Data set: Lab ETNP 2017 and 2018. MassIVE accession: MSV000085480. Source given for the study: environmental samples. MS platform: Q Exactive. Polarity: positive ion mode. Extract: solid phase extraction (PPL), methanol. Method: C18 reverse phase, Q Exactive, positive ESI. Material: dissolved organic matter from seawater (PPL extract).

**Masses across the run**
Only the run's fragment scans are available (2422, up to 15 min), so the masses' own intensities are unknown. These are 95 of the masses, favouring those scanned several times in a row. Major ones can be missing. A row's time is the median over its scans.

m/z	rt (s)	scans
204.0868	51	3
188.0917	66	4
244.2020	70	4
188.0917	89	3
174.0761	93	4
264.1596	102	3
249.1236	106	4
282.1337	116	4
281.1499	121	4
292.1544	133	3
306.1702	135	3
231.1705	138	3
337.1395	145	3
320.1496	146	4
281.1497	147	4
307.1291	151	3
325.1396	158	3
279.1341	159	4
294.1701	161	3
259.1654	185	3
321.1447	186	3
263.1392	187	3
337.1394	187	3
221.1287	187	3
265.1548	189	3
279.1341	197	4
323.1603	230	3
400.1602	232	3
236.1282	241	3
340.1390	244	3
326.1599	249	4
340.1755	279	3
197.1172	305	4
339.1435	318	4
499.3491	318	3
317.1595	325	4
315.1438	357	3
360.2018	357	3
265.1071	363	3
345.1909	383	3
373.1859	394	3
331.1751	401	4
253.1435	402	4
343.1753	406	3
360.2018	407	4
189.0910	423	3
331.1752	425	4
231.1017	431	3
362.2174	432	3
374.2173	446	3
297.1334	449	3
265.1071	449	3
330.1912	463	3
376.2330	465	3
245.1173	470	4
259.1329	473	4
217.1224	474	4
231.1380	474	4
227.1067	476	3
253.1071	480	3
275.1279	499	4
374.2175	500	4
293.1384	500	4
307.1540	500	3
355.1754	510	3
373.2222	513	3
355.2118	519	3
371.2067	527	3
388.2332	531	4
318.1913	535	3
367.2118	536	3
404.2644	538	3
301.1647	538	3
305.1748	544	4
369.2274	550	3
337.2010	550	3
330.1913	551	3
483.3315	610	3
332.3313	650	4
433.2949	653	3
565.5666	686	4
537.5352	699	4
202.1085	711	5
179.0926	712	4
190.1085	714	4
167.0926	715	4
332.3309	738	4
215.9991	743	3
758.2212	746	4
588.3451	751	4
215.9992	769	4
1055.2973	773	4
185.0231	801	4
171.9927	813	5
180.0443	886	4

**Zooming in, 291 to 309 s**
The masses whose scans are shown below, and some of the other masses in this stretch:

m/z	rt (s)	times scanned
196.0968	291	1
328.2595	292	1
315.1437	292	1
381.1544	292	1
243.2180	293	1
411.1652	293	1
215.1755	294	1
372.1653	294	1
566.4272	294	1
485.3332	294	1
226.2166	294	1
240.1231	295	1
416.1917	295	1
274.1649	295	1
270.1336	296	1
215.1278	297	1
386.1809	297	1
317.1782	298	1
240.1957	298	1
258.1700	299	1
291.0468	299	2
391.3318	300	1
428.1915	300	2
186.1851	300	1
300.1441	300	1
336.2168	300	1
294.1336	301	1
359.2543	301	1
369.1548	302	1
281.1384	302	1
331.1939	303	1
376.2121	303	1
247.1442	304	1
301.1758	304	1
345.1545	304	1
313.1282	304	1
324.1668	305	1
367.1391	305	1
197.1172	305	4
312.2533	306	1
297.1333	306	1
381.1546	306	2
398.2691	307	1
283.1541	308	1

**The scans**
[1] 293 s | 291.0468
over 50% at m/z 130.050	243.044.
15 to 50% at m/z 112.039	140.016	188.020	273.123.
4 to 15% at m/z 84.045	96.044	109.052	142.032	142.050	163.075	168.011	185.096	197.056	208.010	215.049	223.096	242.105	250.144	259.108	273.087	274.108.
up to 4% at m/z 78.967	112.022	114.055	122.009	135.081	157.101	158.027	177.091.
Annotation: Ion C10H15N2O4S2+, likely [M+H]+ of C10H14N2O4S2; structure open. Estimated probability 0.71. Class: Carboxylic acids and derivatives.
Fragment ions:
84.045 C4H6NO+
96.044 C5H6NO+
112.039 C5H6NO2+
130.050 C5H8NO3+
140.016 C6H6NOS+
142.032 C6H8NOS+
142.050 C6H8NO3+
168.011 C7H6NO2S+
188.020 C7H10NOS2+
197.056 C8H9N2O4+ (C2H6S2 lost)
208.010 C6H10NO3S2+ (C4H5NO lost)
215.049 C8H11N2O3S+ (C2H4OS lost)
243.044 C9H11N2O4S+ (CH4S lost)

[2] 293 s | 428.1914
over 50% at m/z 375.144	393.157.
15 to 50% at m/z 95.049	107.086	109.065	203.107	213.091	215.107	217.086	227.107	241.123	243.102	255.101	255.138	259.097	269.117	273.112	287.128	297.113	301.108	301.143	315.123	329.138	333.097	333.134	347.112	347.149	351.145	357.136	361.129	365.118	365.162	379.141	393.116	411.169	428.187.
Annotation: Ion C20H30NO9+, likely [M+NH4]+ of C20H26O9; structure open. Estimated probability 0.97.
Fragment ions:
95.049 C6H7O+
107.086 C8H11+
109.065 C7H9O+
203.107 C13H15O2+
213.091 C14H13O2+
215.107 C14H15O2+
217.086 C13H13O3+
227.107 C15H15O2+
255.138 C17H19O2+
269.117 C17H17O3+
287.128 C17H19O4+
297.113 C18H17O4+
301.108 C17H17O5+
301.143 C18H21O4+
315.123 C18H19O5+
329.138 C19H21O5+
333.097 C17H17O7+
333.134 C18H21O6+
347.112 C18H19O7+
347.149 C19H23O6+
351.145 C18H23O7+ (C2H7NO2 lost)
361.129 C19H21O7+
375.144 C20H23O7+ (2 H2O + NH3 lost)
428.187 C20H30NO9+ (precursor)

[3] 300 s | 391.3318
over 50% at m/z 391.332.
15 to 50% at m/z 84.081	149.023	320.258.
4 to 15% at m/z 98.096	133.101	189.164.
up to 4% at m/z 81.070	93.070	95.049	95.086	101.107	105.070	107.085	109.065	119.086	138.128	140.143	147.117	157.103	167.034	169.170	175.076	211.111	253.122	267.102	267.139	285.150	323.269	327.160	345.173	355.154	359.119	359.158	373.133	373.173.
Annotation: Fragments with one fitting formula: 147.117 C11H15+, 140.143 C9H18N+, 133.101 C10H13+, 119.086 C9H11+, 98.096 C6H12N+, 95.086 C7H11+, 84.081 C5H10N+, 81.070 C6H9+. Often a marker: 84.081 (lysine or pipecolate immonium); isomers are possible. Formula: undetermined. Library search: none.

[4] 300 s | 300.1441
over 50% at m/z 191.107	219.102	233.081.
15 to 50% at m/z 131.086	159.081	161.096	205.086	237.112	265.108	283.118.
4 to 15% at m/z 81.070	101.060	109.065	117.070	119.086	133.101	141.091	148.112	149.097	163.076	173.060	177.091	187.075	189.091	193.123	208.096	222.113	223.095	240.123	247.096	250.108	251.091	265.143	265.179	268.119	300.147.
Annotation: Ion C14H22NO6+, likely [M+NH4]+ of C14H18O6; structure open. Estimated probability 0.94.
Fragment ions:
81.070 C6H9+
101.060 C5H9O2+
109.065 C7H9O+
117.070 C9H9+
119.086 C9H11+
131.086 C10H11+
133.101 C10H13+
141.091 C8H13O2+
149.097 C10H13O+
159.081 C11H11O+
161.096 C11H13O+
163.076 C10H11O2+
173.060 C11H9O2+
177.091 C11H13O2+
187.075 C12H11O2+
189.091 C12H13O2+
191.107 C12H15O2+
193.123 C12H17O2+
205.086 C12H13O3+
208.096 C11H14NO3+ (C3H8O3 lost)
219.102 C13H15O3+
222.113 C12H16NO3+ (C2H6O3 lost)
233.081 C13H13O4+
237.112 C13H17O4+ (CH5NO2 lost)
240.123 C12H18NO4+ (C2H4O2 lost)
247.096 C14H15O4+ (2 H2O + NH3 lost)
250.108 C13H16NO4+
251.091 C13H15O5+
265.108 C14H17O5+ (H2O + NH3 lost)
268.119 C13H18NO5+ (CH4O lost)
283.118 C14H19O6+ (NH3 lost)
300.147 C14H22NO6+ (precursor)

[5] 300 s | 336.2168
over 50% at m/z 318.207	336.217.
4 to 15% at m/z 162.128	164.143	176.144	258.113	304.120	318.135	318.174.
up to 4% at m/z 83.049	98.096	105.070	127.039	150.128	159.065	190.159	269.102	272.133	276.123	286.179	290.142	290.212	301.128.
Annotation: Ion C19H30NO4+, likely [M+H]+ of C19H29NO4; structure open. Estimated probability 0.75.
Fragment ions:
150.128 C10H16N+
162.128 C11H16N+
164.143 C11H18N+
176.144 C12H18N+
318.207 C19H28NO3+ (H2O lost)
336.217 C19H30NO4+ (precursor)

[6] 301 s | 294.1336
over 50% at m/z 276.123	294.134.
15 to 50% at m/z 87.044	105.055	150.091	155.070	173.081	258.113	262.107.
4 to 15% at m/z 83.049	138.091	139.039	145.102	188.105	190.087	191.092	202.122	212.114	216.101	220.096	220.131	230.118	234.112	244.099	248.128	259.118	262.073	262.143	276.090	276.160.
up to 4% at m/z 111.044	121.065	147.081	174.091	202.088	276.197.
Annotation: Ion C15H20NO5+, likely [M+H]+ of C15H19NO5; structure open. Estimated probability 0.71.
Fragment ions:
83.049 C5H7O+
87.044 C4H7O2+
105.055 C4H9O3+
111.044 C6H7O2+
121.065 C8H9O+
138.091 C8H12NO+
139.039 C7H7O3+
145.102 C11H13+
147.081 C10H11O+
150.091 C9H12NO+
155.070 C8H11O3+
173.081 C8H13O4+
174.091 C11H12NO+
191.092 C8H15O5+
202.122 C13H16NO+ (C2H4O4 lost)
216.101 C13H14NO2+ (C2H6O3 lost)
220.096 C12H14NO3+ (C3H6O2 lost)
230.118 C14H16NO2+ (CH2O2 + H2O lost)
234.112 C13H16NO3+ (C2H4O2 lost)
248.128 C14H18NO3+ (CH2O2 lost)
258.113 C15H16NO3+ (2 H2O lost)
262.107 C14H16NO4+ (CH4O lost)
276.123 C15H18NO4+ (H2O lost)
294.134 C15H20NO5+ (precursor)

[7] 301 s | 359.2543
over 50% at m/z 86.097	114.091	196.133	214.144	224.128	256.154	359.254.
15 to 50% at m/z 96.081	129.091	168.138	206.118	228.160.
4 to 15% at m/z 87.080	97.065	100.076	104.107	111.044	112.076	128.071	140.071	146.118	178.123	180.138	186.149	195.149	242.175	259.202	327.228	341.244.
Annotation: Ion C18H35N2O5+, likely [M+H]+ of C18H34N2O5; structure open. Estimated probability 0.98.
Fragment ions:
86.097 C5H12N+
87.080 C5H11O+
96.081 C6H10N+
97.065 C6H9O+
100.076 C5H10NO+
104.107 C5H14NO+
111.044 C6H7O2+
112.076 C6H10NO+
114.091 C6H12NO+
128.071 C6H10NO2+
129.091 C7H13O2+
140.071 C7H10NO2+
146.118 C7H16NO2+
168.138 C10H18NO+
178.123 C11H16NO+
180.138 C11H18NO+
186.149 C10H20NO2+
195.149 C11H19N2O+
196.133 C11H18NO2+
214.144 C11H20NO3+
228.160 C12H22NO3+
242.175 C13H24NO3+
256.154 C13H22NO4+
259.202 C13H27N2O3+
327.228 C17H31N2O4+ (CH4O lost)
341.244 C18H33N2O4+ (H2O lost)
359.254 C18H35N2O5+ (precursor)

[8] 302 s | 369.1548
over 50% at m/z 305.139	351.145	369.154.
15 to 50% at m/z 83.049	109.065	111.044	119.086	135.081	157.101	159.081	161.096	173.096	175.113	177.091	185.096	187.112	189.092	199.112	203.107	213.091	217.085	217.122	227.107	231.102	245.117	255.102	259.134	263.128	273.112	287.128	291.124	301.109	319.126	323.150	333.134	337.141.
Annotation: Ion C18H25O8+, likely [M+H]+ of C18H24O8; structure open. Estimated probability 0.86.
Fragment ions:
83.049 C5H7O+
109.065 C7H9O+
111.044 C6H7O2+
119.086 C9H11+
135.081 C9H11O+
157.101 C12H13+
159.081 C11H11O+
161.096 C11H13O+
173.096 C12H13O+
175.113 C12H15O+
177.091 C11H13O2+
185.096 C13H13O+
187.112 C13H15O+
189.092 C12H13O2+
199.112 C14H15O+
203.107 C13H15O2+
217.085 C13H13O3+
217.122 C14H17O2+
227.107 C15H15O2+
231.102 C14H15O3+
245.117 C15H17O3+
255.102 C16H15O3+
259.134 C16H19O3+
263.128 C15H19O4+
273.112 C16H17O4+
287.128 C17H19O4+
291.124 C16H19O5+ (C2H6O3 lost)
305.139 C17H21O5+ (CH2O2 + H2O lost)
323.150 C17H23O6+ (CH2O2 lost)
333.134 C18H21O6+ (2 H2O lost)
369.154 C18H25O8+ (precursor)

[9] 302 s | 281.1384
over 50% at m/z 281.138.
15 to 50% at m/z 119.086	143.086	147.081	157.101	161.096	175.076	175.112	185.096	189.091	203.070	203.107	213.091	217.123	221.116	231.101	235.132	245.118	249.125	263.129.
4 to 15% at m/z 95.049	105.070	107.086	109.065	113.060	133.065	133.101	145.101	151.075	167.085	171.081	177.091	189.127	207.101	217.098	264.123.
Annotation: Ion C15H21O5+, likely [M+H]+ of C15H20O5; structure open. Estimated probability 0.83.
Fragment ions:
95.049 C6H7O+
105.070 C8H9+
107.086 C8H11+
109.065 C7H9O+
113.060 C6H9O2+
119.086 C9H11+
133.065 C9H9O+
133.101 C10H13+
143.086 C11H11+
145.101 C11H13+
147.081 C10H11O+
151.075 C9H11O2+
157.101 C12H13+
161.096 C11H13O+
167.085 C13H11+
171.081 C12H11O+
175.076 C11H11O2+
175.112 C12H15O+
177.091 C11H13O2+
185.096 C13H13O+
189.091 C12H13O2+ (C3H8O3 lost)
189.127 C13H17O+ (C2H4O4 lost)
203.070 C12H11O3+
203.107 C13H15O2+ (C2H6O3 lost)
207.101 C12H15O3+ (C3H6O2 lost)
213.091 C14H13O2+
217.123 C14H17O2+ (CH2O2 + H2O lost)
231.101 C14H15O3+
235.132 C14H19O3+ (CH2O2 lost)
245.118 C15H17O3+ (2 H2O lost)
263.129 C15H19O4+ (H2O lost)
281.138 C15H21O5+ (precursor)

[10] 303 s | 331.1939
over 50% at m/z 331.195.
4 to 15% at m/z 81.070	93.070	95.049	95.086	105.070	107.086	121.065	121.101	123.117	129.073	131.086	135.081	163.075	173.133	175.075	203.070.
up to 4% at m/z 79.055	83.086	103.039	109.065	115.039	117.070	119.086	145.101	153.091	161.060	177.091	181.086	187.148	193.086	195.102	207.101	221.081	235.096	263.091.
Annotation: Fragments with one fitting formula: 173.133 C13H17+, 145.101 C11H13+, 131.086 C10H11+, 123.117 C9H15+, 121.101 C9H13+, 121.065 C8H9O+, 119.086 C9H11+, 117.070 C9H9+, 115.039 C5H7O3+, 109.065 C7H9O+, 107.086 C8H11+, 105.070 C8H9+, 103.039 C4H7O3+, 95.086 C7H11+, 95.049 C6H7O+, 93.070 C7H9+, 83.086 C6H11+, 81.070 C6H9+, 79.055 C6H7+. Ranked ion formulas (unconfirmed): C17H31O4S+ 0.39. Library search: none.

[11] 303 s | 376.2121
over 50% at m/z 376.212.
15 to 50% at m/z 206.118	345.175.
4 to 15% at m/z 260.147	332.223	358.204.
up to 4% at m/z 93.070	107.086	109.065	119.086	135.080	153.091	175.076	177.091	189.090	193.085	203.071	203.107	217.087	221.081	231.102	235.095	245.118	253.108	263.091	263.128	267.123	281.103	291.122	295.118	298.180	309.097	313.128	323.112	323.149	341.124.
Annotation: Ion C21H30NO5+, likely [M+H]+ of C21H29NO5; structure open.

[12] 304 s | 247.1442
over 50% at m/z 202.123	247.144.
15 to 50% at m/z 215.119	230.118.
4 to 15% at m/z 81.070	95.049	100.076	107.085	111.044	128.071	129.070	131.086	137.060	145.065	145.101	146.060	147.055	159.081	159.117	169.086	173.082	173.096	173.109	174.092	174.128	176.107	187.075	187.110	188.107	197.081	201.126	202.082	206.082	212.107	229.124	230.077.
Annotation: Ion formula C14H19N2O2+; adduct and structure open. Estimated probability 1.00.
Fragment ions:
81.070 C6H9+
95.049 C6H7O+
100.076 C5H10NO+
107.085 C8H11+
111.044 C6H7O2+
128.071 C6H10NO2+
129.070 C10H9+
131.086 C10H11+
137.060 C8H9O2+
145.065 C10H9O+
145.101 C11H13+
146.060 C9H8NO+
147.055 C8H7N2O+
159.081 C11H11O+ (C3H8N2O lost)
159.117 C12H15+ (C2H4N2O2 lost)
173.096 C12H13O+ (C2H6N2O lost)
174.092 C11H12NO+ (C3H7NO lost)
174.128 C12H16N+ (C2H3NO2 lost)
176.107 C11H14NO+ (C3H5NO lost)
187.075 C12H11O2+ (C2H8N2 lost)
188.107 C12H14NO+ (C2H5NO lost)
202.123 C13H16NO+ (CH3NO lost)
212.107 C14H14NO+ (H2O + NH3 lost)
215.119 C13H15N2O+ (CH4O lost)
230.118 C14H16NO2+ (NH3 lost)
247.144 C14H19N2O2+ (precursor)

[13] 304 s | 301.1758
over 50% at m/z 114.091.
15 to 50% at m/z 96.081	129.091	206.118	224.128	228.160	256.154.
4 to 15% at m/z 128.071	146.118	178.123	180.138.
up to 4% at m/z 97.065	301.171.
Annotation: Ion formula C14H25N2O5+; adduct and structure open. Estimated probability 0.96.
Fragment ions:
96.081 C6H10N+
114.091 C6H12NO+
128.071 C6H10NO2+
129.091 C7H13O2+
146.118 C7H16NO2+
178.123 C11H16NO+
180.138 C11H18NO+
206.118 C12H16NO2+
224.128 C12H18NO3+ (C2H7NO2 lost)
228.160 C12H22NO3+ (C2H3NO2 lost)
256.154 C13H22NO4+ (CH3NO lost)

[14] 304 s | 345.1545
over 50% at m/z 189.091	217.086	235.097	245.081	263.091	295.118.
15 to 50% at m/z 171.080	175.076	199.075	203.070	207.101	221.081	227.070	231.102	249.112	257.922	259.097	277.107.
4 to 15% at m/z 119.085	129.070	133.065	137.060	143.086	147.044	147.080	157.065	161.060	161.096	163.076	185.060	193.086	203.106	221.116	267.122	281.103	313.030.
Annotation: Ion C16H25O8+, likely [M+H]+ of C16H24O8; structure open. Estimated probability 0.99.
Fragment ions:
119.085 C9H11+
129.070 C10H9+
133.065 C9H9O+
137.060 C8H9O2+
143.086 C11H11+
147.044 C9H7O2+
147.080 C10H11O+
157.065 C11H9O+
161.060 C10H9O2+
161.096 C11H13O+
163.076 C10H11O2+
171.080 C12H11O+
175.076 C11H11O2+
185.060 C12H9O2+
189.091 C12H13O2+
193.086 C11H13O3+
199.075 C13H11O2+
203.106 C13H15O2+
207.101 C12H15O3+
217.086 C13H13O3+
227.070 C14H11O3+
231.102 C14H15O3+
235.097 C13H15O4+
245.081 C14H13O4+
249.112 C14H17O4+
259.097 C15H15O4+
263.091 C14H15O5+
267.122 C14H19O5+ (C2H6O3 lost)
277.107 C15H17O5+
295.118 C15H19O6+

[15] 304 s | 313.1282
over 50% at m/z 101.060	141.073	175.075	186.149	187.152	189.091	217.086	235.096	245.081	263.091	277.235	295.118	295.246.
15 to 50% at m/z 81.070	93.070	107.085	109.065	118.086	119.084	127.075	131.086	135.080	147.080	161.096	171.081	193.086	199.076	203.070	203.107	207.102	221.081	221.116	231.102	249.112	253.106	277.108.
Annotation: Ion C15H21O7+, likely [M+H]+ of C15H20O7; structure open. Estimated probability 0.93.
Fragment ions:
81.070 C6H9+
93.070 C7H9+
101.060 C5H9O2+
107.085 C8H11+
109.065 C7H9O+
127.075 C7H11O2+
131.086 C10H11+
135.080 C9H11O+
147.080 C10H11O+
161.096 C11H13O+
171.081 C12H11O+
175.075 C11H11O2+
189.091 C12H13O2+
193.086 C11H13O3+
199.076 C13H11O2+
203.070 C12H11O3+
203.107 C13H15O2+
207.102 C12H15O3+
217.086 C13H13O3+
221.081 C12H13O4+ (C3H8O3 lost)
221.116 C13H17O3+ (C2H4O4 lost)
231.102 C14H15O3+
235.096 C13H15O4+ (C2H6O3 lost)
245.081 C14H13O4+
249.112 C14H17O4+ (CH2O2 + H2O lost)
253.106 C13H17O5+ (C2H4O2 lost)
263.091 C14H15O5+
277.108 C15H17O5+ (2 H2O lost)
295.118 C15H19O6+ (H2O lost)

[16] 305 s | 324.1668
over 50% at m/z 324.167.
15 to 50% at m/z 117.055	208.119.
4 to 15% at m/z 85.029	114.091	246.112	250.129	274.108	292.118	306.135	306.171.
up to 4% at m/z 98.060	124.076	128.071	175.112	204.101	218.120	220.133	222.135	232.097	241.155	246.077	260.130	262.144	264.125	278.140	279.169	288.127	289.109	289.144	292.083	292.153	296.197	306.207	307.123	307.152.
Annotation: Fragments with one fitting formula: 128.071 C6H10NO2+, 117.055 C5H9O3+, 114.091 C6H12NO+, 85.029 C4H5O2+. Formula: undetermined. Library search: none.

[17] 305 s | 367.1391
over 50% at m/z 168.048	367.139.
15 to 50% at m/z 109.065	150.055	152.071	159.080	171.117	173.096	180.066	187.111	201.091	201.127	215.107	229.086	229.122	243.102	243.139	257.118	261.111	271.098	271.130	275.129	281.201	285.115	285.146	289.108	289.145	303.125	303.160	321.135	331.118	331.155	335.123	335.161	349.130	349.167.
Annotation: Ion C18H23O8+, likely [M+H]+ of C18H22O8; structure open. This scan alone may not settle the call. Estimated probability 0.84.
Fragment ions:
109.065 C7H9O+
159.080 C11H11O+
171.117 C13H15+
173.096 C12H13O+
187.111 C13H15O+
201.091 C13H13O2+
201.127 C14H17O+
215.107 C14H15O2+
229.086 C14H13O3+
229.122 C15H17O2+
243.102 C15H15O3+
243.139 C16H19O2+
257.118 C16H17O3+
261.111 C15H17O4+
275.129 C16H19O4+ (C2H4O4 lost)
331.118 C18H19O6+ (2 H2O lost)
367.139 C18H23O8+ (precursor)

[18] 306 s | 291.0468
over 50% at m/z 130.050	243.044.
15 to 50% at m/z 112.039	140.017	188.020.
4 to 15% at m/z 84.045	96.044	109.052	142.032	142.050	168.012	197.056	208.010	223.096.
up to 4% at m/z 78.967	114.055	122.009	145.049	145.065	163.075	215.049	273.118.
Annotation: Ion C10H15N2O4S2+, likely [M+H]+ of C10H14N2O4S2; structure open. Estimated probability 0.72.
Fragment ions:
84.045 C4H6NO+
96.044 C5H6NO+
112.039 C5H6NO2+
130.050 C5H8NO3+
140.017 C6H6NOS+
142.032 C6H8NOS+
142.050 C6H8NO3+
168.012 C7H6NO2S+
188.020 C7H10NOS2+
197.056 C8H9N2O4+ (C2H6S2 lost)
208.010 C6H10NO3S2+ (C4H5NO lost)
243.044 C9H11N2O4S+ (CH4S lost)

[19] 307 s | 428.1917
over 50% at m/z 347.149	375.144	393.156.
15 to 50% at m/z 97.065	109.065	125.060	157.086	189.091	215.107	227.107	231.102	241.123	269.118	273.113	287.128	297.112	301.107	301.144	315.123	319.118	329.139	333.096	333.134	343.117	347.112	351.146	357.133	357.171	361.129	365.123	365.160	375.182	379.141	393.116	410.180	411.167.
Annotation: Ion formula C20H30NO9+; adduct and structure open. Estimated probability 1.00.
Fragment ions:
97.065 C6H9O+
109.065 C7H9O+
125.060 C7H9O2+
157.086 C8H13O3+
189.091 C12H13O2+
215.107 C14H15O2+
227.107 C15H15O2+
231.102 C14H15O3+
269.118 C17H17O3+
287.128 C17H19O4+
297.112 C18H17O4+
301.107 C17H17O5+
301.144 C18H21O4+
315.123 C18H19O5+
319.118 C17H19O6+
329.139 C19H21O5+
333.096 C17H17O7+
333.134 C18H21O6+
343.117 C19H19O6+
347.112 C18H19O7+
347.149 C19H23O6+
357.133 C20H21O6+
361.129 C19H21O7+
365.123 C18H21O8+
365.160 C19H25O7+ (CH5NO2 lost)
375.144 C20H23O7+ (2 H2O + NH3 lost)
410.180 C20H28NO8+ (H2O lost)

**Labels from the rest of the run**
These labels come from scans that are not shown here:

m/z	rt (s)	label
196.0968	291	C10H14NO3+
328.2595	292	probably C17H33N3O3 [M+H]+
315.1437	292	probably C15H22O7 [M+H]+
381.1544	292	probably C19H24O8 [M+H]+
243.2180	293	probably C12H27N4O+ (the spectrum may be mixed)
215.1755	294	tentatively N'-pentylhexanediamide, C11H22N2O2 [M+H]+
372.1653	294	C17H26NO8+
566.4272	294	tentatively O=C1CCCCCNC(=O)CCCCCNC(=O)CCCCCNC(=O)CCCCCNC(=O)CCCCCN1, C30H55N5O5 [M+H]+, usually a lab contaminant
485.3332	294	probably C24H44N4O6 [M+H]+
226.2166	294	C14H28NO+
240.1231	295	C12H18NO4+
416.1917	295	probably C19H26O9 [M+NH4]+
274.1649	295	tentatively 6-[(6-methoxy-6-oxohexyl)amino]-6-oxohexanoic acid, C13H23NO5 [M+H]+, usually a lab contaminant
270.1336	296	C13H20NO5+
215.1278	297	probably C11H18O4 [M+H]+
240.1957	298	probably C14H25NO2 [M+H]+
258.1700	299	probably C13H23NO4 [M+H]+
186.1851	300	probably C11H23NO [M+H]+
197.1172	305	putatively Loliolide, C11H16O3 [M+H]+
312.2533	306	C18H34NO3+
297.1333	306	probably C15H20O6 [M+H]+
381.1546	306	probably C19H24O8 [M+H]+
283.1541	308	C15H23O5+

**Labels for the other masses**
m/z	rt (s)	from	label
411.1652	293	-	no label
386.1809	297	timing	probably [M+NH4]+ of the molecule that gives 369.1548 (C18H24O8)
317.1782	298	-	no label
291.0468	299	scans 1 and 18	probably C10H14N2O4S2 [M+H]+
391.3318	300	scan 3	no label
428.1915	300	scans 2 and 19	probably C20H26O9 [M+NH4]+
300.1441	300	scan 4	probably C14H18O6 [M+NH4]+
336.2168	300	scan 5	probably C19H29NO4 [M+H]+
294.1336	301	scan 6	probably C15H19NO5 [M+H]+
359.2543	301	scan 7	probably C18H34N2O5 [M+H]+
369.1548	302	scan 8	probably C18H24O8 [M+H]+
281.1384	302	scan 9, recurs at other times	probably C15H20O5 [M+H]+ (perhaps background, or a peak's tail)
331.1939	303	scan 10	no label
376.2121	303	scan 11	probably C21H29NO5 [M+H]+
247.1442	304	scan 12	C14H19N2O2+
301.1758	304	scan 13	C14H25N2O5+
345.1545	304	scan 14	probably C16H24O8 [M+H]+
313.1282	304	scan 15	probably C15H20O7 [M+H]+
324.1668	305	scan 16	no label
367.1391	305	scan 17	probably C18H22O8 [M+H]+
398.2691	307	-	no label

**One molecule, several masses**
- At 302 s, 2 masses probably come from one molecule, C18H24O8: 369.1548 [M+H]+ and 386.1809 [M+NH4]+.